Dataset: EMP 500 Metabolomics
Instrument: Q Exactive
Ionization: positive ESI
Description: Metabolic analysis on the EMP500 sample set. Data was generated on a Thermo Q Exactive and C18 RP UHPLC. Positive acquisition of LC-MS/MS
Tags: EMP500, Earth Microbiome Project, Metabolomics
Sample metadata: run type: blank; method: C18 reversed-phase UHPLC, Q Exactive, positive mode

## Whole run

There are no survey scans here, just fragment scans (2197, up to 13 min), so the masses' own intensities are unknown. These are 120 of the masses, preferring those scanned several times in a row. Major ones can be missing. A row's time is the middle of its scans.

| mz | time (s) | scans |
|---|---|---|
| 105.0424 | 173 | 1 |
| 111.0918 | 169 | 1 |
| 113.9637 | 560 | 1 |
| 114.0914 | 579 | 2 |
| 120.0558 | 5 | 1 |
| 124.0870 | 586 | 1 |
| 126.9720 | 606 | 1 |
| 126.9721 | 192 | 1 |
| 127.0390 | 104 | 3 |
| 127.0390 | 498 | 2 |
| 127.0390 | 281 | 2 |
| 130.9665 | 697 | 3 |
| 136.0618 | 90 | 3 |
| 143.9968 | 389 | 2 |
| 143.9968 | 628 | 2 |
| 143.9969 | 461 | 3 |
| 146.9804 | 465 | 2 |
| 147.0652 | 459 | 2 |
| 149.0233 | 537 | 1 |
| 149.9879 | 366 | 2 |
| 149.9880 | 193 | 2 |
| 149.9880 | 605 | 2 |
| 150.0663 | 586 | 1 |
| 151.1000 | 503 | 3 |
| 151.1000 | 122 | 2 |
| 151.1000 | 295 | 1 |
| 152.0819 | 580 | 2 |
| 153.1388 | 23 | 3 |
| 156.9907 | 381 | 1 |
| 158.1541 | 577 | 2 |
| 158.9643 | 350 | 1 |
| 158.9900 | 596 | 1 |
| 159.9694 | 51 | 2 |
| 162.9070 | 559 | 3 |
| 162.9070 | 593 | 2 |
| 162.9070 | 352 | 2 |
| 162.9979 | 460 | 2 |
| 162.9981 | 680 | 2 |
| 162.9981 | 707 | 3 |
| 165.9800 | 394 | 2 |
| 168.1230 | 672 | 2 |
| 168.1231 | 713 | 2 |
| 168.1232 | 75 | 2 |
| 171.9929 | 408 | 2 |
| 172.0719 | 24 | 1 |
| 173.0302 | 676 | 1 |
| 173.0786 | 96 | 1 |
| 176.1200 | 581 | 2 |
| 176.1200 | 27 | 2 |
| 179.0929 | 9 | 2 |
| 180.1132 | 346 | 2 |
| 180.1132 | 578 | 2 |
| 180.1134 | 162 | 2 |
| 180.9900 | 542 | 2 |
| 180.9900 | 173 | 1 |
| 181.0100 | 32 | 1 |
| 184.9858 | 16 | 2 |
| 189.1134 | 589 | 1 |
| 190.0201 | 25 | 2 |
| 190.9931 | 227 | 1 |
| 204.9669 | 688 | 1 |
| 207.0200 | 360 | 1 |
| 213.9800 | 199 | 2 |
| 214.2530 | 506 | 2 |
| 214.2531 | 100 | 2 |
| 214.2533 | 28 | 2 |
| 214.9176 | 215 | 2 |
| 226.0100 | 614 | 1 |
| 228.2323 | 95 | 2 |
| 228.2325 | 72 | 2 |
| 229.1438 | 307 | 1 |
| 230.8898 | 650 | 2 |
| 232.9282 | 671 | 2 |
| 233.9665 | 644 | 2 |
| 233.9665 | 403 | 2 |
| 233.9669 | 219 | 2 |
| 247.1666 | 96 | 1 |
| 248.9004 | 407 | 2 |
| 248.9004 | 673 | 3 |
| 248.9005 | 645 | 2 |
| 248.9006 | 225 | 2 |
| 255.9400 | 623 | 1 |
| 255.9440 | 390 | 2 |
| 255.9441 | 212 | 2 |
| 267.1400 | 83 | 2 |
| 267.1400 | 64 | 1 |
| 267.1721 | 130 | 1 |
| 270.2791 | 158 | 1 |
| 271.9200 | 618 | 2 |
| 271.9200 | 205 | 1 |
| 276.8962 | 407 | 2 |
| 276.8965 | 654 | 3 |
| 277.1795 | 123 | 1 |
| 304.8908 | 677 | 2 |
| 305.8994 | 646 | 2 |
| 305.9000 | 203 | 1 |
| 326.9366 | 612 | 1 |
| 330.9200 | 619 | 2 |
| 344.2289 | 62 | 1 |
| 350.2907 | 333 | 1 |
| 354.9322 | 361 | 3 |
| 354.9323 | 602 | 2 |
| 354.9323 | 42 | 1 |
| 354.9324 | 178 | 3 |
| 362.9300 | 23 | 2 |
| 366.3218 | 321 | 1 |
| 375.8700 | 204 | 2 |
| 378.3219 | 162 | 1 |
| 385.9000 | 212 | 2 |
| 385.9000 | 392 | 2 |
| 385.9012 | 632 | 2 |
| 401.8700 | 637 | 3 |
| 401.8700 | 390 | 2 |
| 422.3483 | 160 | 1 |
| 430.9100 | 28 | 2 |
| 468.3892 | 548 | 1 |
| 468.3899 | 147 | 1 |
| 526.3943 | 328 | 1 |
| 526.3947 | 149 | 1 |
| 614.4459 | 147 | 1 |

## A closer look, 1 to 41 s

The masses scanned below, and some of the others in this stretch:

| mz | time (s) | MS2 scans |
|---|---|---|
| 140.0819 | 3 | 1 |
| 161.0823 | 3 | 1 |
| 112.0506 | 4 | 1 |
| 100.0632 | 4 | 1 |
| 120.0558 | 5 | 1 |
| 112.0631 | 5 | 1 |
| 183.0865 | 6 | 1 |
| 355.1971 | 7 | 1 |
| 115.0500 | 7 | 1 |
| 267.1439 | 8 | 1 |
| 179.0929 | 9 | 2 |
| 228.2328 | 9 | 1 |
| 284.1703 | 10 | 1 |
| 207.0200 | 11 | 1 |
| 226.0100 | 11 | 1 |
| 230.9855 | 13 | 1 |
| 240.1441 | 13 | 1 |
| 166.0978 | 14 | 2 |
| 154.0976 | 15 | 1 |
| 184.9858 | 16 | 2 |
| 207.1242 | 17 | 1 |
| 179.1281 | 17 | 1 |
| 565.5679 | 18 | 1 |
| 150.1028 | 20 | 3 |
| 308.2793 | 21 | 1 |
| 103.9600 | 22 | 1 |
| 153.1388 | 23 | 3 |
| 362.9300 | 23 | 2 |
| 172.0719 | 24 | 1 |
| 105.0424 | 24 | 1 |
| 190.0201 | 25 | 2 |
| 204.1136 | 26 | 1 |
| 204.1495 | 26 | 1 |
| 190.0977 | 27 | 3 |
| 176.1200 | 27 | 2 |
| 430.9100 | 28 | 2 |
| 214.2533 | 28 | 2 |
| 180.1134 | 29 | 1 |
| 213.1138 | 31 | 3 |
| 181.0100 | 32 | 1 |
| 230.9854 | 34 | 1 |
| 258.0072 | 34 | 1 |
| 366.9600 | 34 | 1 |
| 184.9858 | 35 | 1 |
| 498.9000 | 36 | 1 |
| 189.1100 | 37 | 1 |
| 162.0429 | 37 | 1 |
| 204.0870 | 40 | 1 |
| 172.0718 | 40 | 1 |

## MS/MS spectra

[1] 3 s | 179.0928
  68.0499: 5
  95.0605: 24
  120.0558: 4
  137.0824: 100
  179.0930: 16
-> The ion is C8H11N4O+. Confidence 1.00.
Fragment ions:
  179.0930: precursor
  137.0824: C6H9N4+ loss of C2H2O
  120.0558: C6H6N3+ loss of C2H5NO
  95.0605: C5H7N2+ loss of C3H4N2O
  68.0499: C4H6N+

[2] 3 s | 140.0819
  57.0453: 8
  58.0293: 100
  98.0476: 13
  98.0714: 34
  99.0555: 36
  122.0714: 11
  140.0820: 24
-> The ion is C6H10N3O+. Confidence 1.00.
Fragment ions:
  140.0820: precursor
  122.0714: C6H8N3+ loss of H2O
  99.0555: C4H7N2O+ loss of C2H3N
  98.0714: C4H8N3+ loss of C2H2O
  58.0293: C2H4NO+ loss of C4H6N2
  57.0453: C2H5N2+ loss of C4H5NO

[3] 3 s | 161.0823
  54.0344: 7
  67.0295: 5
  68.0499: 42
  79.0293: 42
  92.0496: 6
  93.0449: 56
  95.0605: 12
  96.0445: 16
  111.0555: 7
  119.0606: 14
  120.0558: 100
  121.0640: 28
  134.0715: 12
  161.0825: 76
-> The ion is C8H9N4+. Confidence 1.00.
Fragment ions:
  161.0825: precursor
  134.0715: C7H8N3+ loss of HCN
  121.0640: C6H7N3+•
  120.0558: C6H6N3+ loss of C2H3N
  119.0606: C7H7N2+ loss of CH2N2
  95.0605: C5H7N2+ loss of C3H2N2
  93.0449: C5H5N2+ loss of C3H4N2
  92.0496: C6H6N+ loss of C2H3N3
  79.0293: C4H3N2+ loss of C4H6N2
  68.0499: C4H6N+ loss of C4H3N3
  67.0295: C3H3N2+ loss of C5H6N2
  54.0344: C3H4N+

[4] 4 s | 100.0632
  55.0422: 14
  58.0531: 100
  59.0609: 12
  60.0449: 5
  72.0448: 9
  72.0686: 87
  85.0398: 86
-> Neutral losses: CO to 72.0686, C2H2O to 58.0531, CH3NO to 55.0422. Small ions: 85.0398 C3H5N2O+, 72.0448 C3H6NO+, 60.0449 C2H6NO+, 59.0609 C2H7N2+.

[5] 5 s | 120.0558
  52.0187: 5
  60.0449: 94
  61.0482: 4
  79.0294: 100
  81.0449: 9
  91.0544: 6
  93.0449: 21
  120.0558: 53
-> The ion is C6H6N3+. Confidence 1.00.
Fragment ions:
  120.0558: precursor
  93.0449: C5H5N2+ loss of HCN
  81.0449: C4H5N2+ loss of C2HN
  79.0294: C4H3N2+ loss of C2H3N
  52.0187: C3H2N+ loss of C3H4N2

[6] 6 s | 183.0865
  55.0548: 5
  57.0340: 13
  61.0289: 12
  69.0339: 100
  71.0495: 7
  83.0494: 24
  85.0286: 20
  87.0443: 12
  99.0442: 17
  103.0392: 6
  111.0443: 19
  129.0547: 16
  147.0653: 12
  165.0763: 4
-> C6H14O6, [M+H]+: Mannitol or an isomer (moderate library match). OCC(O)C(O)C(O)C(O)CO. Belongs to Organic oxygen compounds / Organooxygen compounds.
Fragment ions:
  165.0763: C6H13O5+ loss of H2O
  147.0653: C6H11O4+ loss of 2 H2O
  129.0547: C6H9O3+ loss of 3 H2O
  111.0443: C6H7O2+
  103.0392: C4H7O3+
  99.0442: C5H7O2+
  87.0443: C4H7O2+
  85.0286: C4H5O2+
  83.0494: C5H7O+
  71.0495: C4H7O+
  69.0339: C4H5O+
  61.0289: C2H5O2+
  57.0340: C3H5O+
  55.0548: C4H7+

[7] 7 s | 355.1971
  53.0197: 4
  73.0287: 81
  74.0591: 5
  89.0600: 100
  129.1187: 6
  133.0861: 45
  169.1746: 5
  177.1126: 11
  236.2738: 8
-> C15H31O9+; most likely C15H30O9 as [M+H]+. No structure assigned. Confidence 0.97. Class: Carboxylic acids and derivatives.
Ranked candidates for C15H30O9 [M+H]+:
  O=COCCOCCOCCOCCOCCOCCOCCO (in silico): 0.22
  other: 0.78
Fragment ions:
  177.1126: C8H17O4+
  133.0861: C6H13O3+
  89.0600: C4H9O2+
  73.0287: C3H5O2+

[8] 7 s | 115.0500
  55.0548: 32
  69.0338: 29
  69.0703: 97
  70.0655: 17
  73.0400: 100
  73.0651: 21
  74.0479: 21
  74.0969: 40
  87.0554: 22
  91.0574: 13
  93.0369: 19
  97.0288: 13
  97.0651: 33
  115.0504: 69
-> C4H7N2O2+; most likely C4H6N2O2 as [M+H]+. No structure assigned.

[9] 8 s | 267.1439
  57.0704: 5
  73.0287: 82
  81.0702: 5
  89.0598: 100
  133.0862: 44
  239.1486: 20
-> C11H23O7+; most likely C11H22O7 as [M+H]+. No structure assigned. Confidence 0.99. Class: Carboxylic acids and derivatives.
Ranked candidates for C11H22O7 [M+H]+:
  O=COCCOCCOCCOCCOCCO (in silico): 0.22
  other: 0.78
Fragment ions:
  239.1486: C10H23O6+ loss of CO
  133.0862: C6H13O3+
  89.0598: C4H9O2+
  81.0702: C6H9+
  73.0287: C3H5O2+
  57.0704: C4H9+

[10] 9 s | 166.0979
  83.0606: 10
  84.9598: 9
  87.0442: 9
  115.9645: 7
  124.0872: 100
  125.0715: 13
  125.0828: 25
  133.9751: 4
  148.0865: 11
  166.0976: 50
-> C8H12N3O+; most likely C8H11N3O as [M+H]+. No structure assigned. Confidence 0.87.
Ranked candidates for C8H11N3O [M+H]+:
  N-(2,5-dimethylpyrimidin-4-yl)acetamide, CC(=O)Nc1nc(C)ncc1C (in silico): 0.09
  CC(=O)Nc1cnc(C)nc1C (in silico): 0.04
  CC(=O)Nc1nc(C)cnc1C (in silico): 0.04
  other: 0.83
Fragment ions:
  166.0976: precursor
  148.0865: C8H10N3+ loss of H2O
  125.0715: C6H9N2O+ loss of C2H3N
  124.0872: C6H10N3+ loss of C2H2O
  83.0606: C4H7N2+ loss of C4H5NO

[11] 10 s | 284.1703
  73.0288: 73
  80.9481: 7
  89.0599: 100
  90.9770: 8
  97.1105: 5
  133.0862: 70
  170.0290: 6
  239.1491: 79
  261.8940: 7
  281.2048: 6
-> Appears at about the same time as scan 9, and together they fit one molecule, C11H22O7, as [M+H]+ there and [M+NH4]+ here. So this ion is probably C11H26NO7+.
Ranked candidates for C11H22O7 [M+NH4]+:
  O=COCCOCCOCCOCCOCCO (in silico): 0.21
  other: 0.79
Fragment ions:
  239.1491: C10H23O6+ loss of CH3NO
  170.0290: C3H8NO7+
  133.0862: C6H13O3+
  89.0599: C4H9O2+
  73.0288: C3H5O2+

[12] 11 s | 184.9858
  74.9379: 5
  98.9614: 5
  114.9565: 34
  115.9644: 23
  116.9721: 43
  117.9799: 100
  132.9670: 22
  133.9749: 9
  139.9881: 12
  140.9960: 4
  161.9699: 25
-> Likely inorganic or metal-containing ion. Confidence 0.80.

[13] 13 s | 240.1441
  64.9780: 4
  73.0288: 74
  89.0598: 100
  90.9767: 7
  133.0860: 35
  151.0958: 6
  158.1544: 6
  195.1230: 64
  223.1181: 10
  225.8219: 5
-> The ion is C9H22NO6+. Confidence 1.00. Class: Carboxylic acids and derivatives.
Fragment ions:
  223.1181: C9H19O6+ loss of NH3
  195.1230: C8H19O5+ loss of CH3NO
  151.0958: C6H15O4+ loss of C3H7NO2
  133.0860: C6H13O3+
  89.0598: C4H9O2+
  73.0288: C3H5O2+

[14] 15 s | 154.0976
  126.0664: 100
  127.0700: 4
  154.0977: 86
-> The ion is C7H12N3O+. Confidence 1.00.
Fragment ions:
  154.0977: precursor
  126.0664: C5H8N3O+ loss of C2H4

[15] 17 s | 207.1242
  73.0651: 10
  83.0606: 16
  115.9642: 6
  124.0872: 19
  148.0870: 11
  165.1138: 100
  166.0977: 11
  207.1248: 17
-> The ion is C10H15N4O+. Confidence 0.95.
Fragment ions:
  207.1248: precursor
  166.0977: C8H12N3O+ loss of C2H3N
  165.1138: C8H13N4+ loss of C2H2O
  148.0870: C8H10N3+ loss of C2H5NO
  124.0872: C6H10N3+ loss of C4H5NO
  83.0606: C4H7N2+
  73.0651: C4H9O+

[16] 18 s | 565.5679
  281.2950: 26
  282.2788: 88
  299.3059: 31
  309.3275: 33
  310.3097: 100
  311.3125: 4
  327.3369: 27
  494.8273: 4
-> [M+H]+ of C36H72N2O2; a weak lead is N-[2-(hexadecanoylamino)ethyl]octadecanamide, CCCCCCCCCCCCCCCCCC(=O)NCCNC(=O)CCCCCCCCCCCCCCC or something close to it. Confidence 0.52. Class: Fatty Acyls.
Ranked candidates for C36H72N2O2 [M+H]+:
  N-[2-(hexadecanoylamino)ethyl]octadecanamide, CCCCCCCCCCCCCCCCCC(=O)NCCNC(=O)CCCCCCCCCCCCCCC: 0.43
  other: 0.57
Fragment ions:
  327.3369: C20H43N2O+
  310.3097: C20H40NO+
  309.3275: C20H41N2+
  299.3059: C18H39N2O+
  282.2788: C18H36NO+
  281.2950: C18H37N2+

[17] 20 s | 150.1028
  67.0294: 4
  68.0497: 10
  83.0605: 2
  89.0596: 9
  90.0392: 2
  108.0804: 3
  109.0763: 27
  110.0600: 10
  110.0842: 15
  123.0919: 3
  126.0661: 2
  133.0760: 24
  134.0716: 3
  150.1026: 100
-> The ion is C8H12N3+. Confidence 1.00.
Fragment ions:
  150.1026: precursor
  134.0716: C7H8N3+ loss of CH4
  133.0760: C8H9N2+ loss of NH3
  123.0919: C7H11N2+ loss of HCN
  109.0763: C6H9N2+ loss of C2H3N
  108.0804: C7H10N+ loss of CH2N2
  83.0605: C4H7N2+ loss of C4H5N
  68.0497: C4H6N+ loss of C4H6N2
  67.0294: C3H3N2+ loss of C5H9N

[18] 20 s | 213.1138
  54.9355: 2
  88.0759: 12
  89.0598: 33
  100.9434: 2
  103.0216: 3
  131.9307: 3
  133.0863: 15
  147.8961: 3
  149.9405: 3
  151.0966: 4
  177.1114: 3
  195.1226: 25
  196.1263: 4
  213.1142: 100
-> Small ions: 133.0863 C6H13O3+, 89.0598 C4H9O2+. Possible markers: 133.0863 (polyethylene glycol unit), 89.0598 (polyethylene glycol unit).

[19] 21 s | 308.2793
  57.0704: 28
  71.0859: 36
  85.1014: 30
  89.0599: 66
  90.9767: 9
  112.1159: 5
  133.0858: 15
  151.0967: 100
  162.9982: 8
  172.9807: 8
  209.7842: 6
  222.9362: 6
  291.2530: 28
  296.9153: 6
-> [M+NH4]+ of C16H34O4; a weak lead is 2-[2-(2-decoxyethoxy)ethoxy]ethanol, CCCCCCCCCCOCCOCCOCCO or something close to it. Confidence 0.52. Class: Organooxygen compounds.
Ranked candidates for C16H34O4 [M+NH4]+:
  2-[2-(2-decoxyethoxy)ethoxy]ethanol, CCCCCCCCCCOCCOCCOCCO: 0.30
  2-[2-[2-(8-methylnonoxy)ethoxy]ethoxy]ethanol, CC(C)CCCCCCCOCCOCCOCCO: 0.14
  2-[2-[2-(3-methylnonoxy)ethoxy]ethoxy]ethanol, CCCCCCC(C)CCOCCOCCOCCO: 0.06
  2-[2-[2-(7-methylnonoxy)ethoxy]ethoxy]ethanol, CCC(C)CCCCCCOCCOCCOCCO: 0.04
  other: 0.46
Fragment ions:
  291.2530: C16H35O4+ loss of NH3
  151.0967: C6H15O4+
  85.1014: C6H13+
  71.0859: C5H11+
  57.0704: C4H9+

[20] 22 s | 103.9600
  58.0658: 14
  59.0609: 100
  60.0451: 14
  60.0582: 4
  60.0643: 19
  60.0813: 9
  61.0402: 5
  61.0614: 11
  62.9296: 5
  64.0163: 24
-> Not annotated.

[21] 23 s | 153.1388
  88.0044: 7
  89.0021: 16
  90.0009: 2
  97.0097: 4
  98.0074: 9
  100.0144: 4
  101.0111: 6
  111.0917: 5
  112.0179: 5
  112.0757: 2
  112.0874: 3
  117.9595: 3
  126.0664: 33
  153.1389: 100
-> Ion formula probably C9H17N2+. This ion alone may not settle the call.

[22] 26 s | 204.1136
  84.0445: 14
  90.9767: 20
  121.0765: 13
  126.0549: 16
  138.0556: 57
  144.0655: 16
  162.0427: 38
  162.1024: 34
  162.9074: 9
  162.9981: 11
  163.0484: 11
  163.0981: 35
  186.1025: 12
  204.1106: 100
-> Neutral losses: H2O to 186.1025, C2H2O to 162.1024. Small ions: 162.1024 C9H12N3+, 121.0765 C7H9N2+, 84.0445 C4H6NO+. Possible markers: 84.0445 (glutamate or glutamine fragment).

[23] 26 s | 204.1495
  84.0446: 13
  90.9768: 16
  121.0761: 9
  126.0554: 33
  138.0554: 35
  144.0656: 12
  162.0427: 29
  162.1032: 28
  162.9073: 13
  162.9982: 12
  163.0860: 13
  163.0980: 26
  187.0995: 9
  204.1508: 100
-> Neutral losses: C3H6 to 162.1032. Small ions: 121.0761 C7H9N2+.

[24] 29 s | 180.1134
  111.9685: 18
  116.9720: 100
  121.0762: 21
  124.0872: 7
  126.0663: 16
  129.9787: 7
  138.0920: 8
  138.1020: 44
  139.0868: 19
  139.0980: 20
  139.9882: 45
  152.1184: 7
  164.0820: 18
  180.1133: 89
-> Ion formula probably C9H14N3O+. This spectrum alone may not be enough to confirm it.

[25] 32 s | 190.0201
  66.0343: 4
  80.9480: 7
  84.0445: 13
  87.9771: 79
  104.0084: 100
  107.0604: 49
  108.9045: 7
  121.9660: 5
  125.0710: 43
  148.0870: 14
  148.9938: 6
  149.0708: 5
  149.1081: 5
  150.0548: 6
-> No annotation.

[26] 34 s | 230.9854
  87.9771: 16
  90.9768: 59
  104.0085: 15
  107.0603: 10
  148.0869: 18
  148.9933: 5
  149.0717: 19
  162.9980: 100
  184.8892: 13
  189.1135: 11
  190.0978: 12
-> Not annotated.

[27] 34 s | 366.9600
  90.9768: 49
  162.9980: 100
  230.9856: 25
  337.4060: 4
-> Likely inorganic or metal-containing ion. Confidence 0.80.

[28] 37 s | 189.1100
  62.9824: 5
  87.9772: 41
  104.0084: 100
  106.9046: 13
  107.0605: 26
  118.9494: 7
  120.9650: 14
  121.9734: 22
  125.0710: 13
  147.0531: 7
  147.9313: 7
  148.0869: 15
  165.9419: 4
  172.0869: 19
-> Small ions: 107.0605 C6H7N2+.

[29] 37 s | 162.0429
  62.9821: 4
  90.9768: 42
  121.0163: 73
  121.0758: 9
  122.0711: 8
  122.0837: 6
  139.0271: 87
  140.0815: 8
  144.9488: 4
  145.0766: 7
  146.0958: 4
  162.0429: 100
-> No annotation.

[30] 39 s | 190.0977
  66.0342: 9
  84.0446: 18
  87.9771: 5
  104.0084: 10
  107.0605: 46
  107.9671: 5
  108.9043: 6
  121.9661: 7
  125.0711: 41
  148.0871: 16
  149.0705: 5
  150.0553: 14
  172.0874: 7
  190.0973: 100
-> Ion formula probably C10H12N3O+. Confidence 0.66.
Ranked candidates for C10H11N3O [M+H]+:
  Cc1cc(C)n2c(=O)cc(C)nc2n1 (in silico): 0.11
  other: 0.89
Fragment ions:
  190.0973: precursor
  172.0874: C10H10N3+ loss of H2O
  149.0705: C8H9N2O+ loss of C2H3N
  148.0871: C8H10N3+ loss of C2H2O
  125.0711: C6H9N2O+ loss of C4H3N
  107.0605: C6H7N2+ loss of C4H5NO
  84.0446: C4H6NO+
  66.0342: C4H4N+

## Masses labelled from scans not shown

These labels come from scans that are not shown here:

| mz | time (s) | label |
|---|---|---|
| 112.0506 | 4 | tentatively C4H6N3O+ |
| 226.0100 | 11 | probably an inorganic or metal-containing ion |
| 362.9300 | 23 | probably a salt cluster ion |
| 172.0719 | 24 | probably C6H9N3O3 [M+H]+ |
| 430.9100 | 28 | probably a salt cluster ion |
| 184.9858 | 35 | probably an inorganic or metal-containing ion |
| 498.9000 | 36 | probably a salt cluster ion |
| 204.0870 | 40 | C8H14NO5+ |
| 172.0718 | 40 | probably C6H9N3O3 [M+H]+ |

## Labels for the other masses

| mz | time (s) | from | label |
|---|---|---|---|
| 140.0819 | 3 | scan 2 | C6H10N3O+ |
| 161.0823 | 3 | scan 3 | C8H9N4+ |
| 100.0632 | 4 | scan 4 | no label |
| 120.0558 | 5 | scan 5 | C6H6N3+ |
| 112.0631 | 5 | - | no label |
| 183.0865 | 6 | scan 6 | tentatively Mannitol or an isomer, C6H14O6 [M+H]+ |
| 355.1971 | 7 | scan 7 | probably C15H30O9 [M+H]+ |
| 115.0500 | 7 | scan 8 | probably C4H6N2O2 [M+H]+ |
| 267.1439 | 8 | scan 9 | probably C11H22O7 [M+H]+ |
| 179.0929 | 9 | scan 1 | C8H11N4O+ |
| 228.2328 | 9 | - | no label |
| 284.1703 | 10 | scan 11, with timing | probably [M+NH4]+ of the molecule that gives 267.1439 (C11H22O7) |
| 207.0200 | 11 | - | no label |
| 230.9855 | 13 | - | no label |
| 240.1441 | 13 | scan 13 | C9H22NO6+ |
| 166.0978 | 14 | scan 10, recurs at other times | probably C8H11N3O [M+H]+ (perhaps background, or a peak's tail) |
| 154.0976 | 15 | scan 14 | C7H12N3O+ |
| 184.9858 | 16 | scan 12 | probably an inorganic or metal-containing ion |
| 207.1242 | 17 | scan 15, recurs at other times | C10H15N4O+ (perhaps background, or a peak's tail) |
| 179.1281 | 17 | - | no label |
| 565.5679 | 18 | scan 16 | tentatively N-[2-(hexadecanoylamino)ethyl]octadecanamide or an isomer, C36H72N2O2 [M+H]+, usually a lab contaminant |
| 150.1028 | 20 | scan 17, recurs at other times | C8H12N3+ (perhaps background, or a peak's tail) |
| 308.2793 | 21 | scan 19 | tentatively 2-[2-(2-decoxyethoxy)ethoxy]ethanol or an isomer, C16H34O4 [M+NH4]+, usually a lab contaminant |
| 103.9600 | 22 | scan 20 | no label |
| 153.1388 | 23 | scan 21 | tentatively C9H17N2+ |
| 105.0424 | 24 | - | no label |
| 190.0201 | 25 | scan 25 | no label |
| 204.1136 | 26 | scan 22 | no label |
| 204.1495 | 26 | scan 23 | no label |
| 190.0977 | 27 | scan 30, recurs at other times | tentatively C10H12N3O+ (perhaps background, or a peak's tail) |
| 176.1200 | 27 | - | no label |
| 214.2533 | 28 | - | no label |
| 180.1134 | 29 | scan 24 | tentatively C9H14N3O+ |
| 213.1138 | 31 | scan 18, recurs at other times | no label (perhaps background, or a peak's tail) |
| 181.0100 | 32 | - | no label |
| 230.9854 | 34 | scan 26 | no label |
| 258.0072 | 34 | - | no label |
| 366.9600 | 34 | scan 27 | probably an inorganic or metal-containing ion |
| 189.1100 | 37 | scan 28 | no label |
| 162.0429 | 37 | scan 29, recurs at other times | no label (perhaps background, or a peak's tail) |

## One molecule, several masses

- At 8 s, 2 masses probably come from one molecule, C11H22O7: 267.1439 [M+H]+ and 284.1703 [M+NH4]+.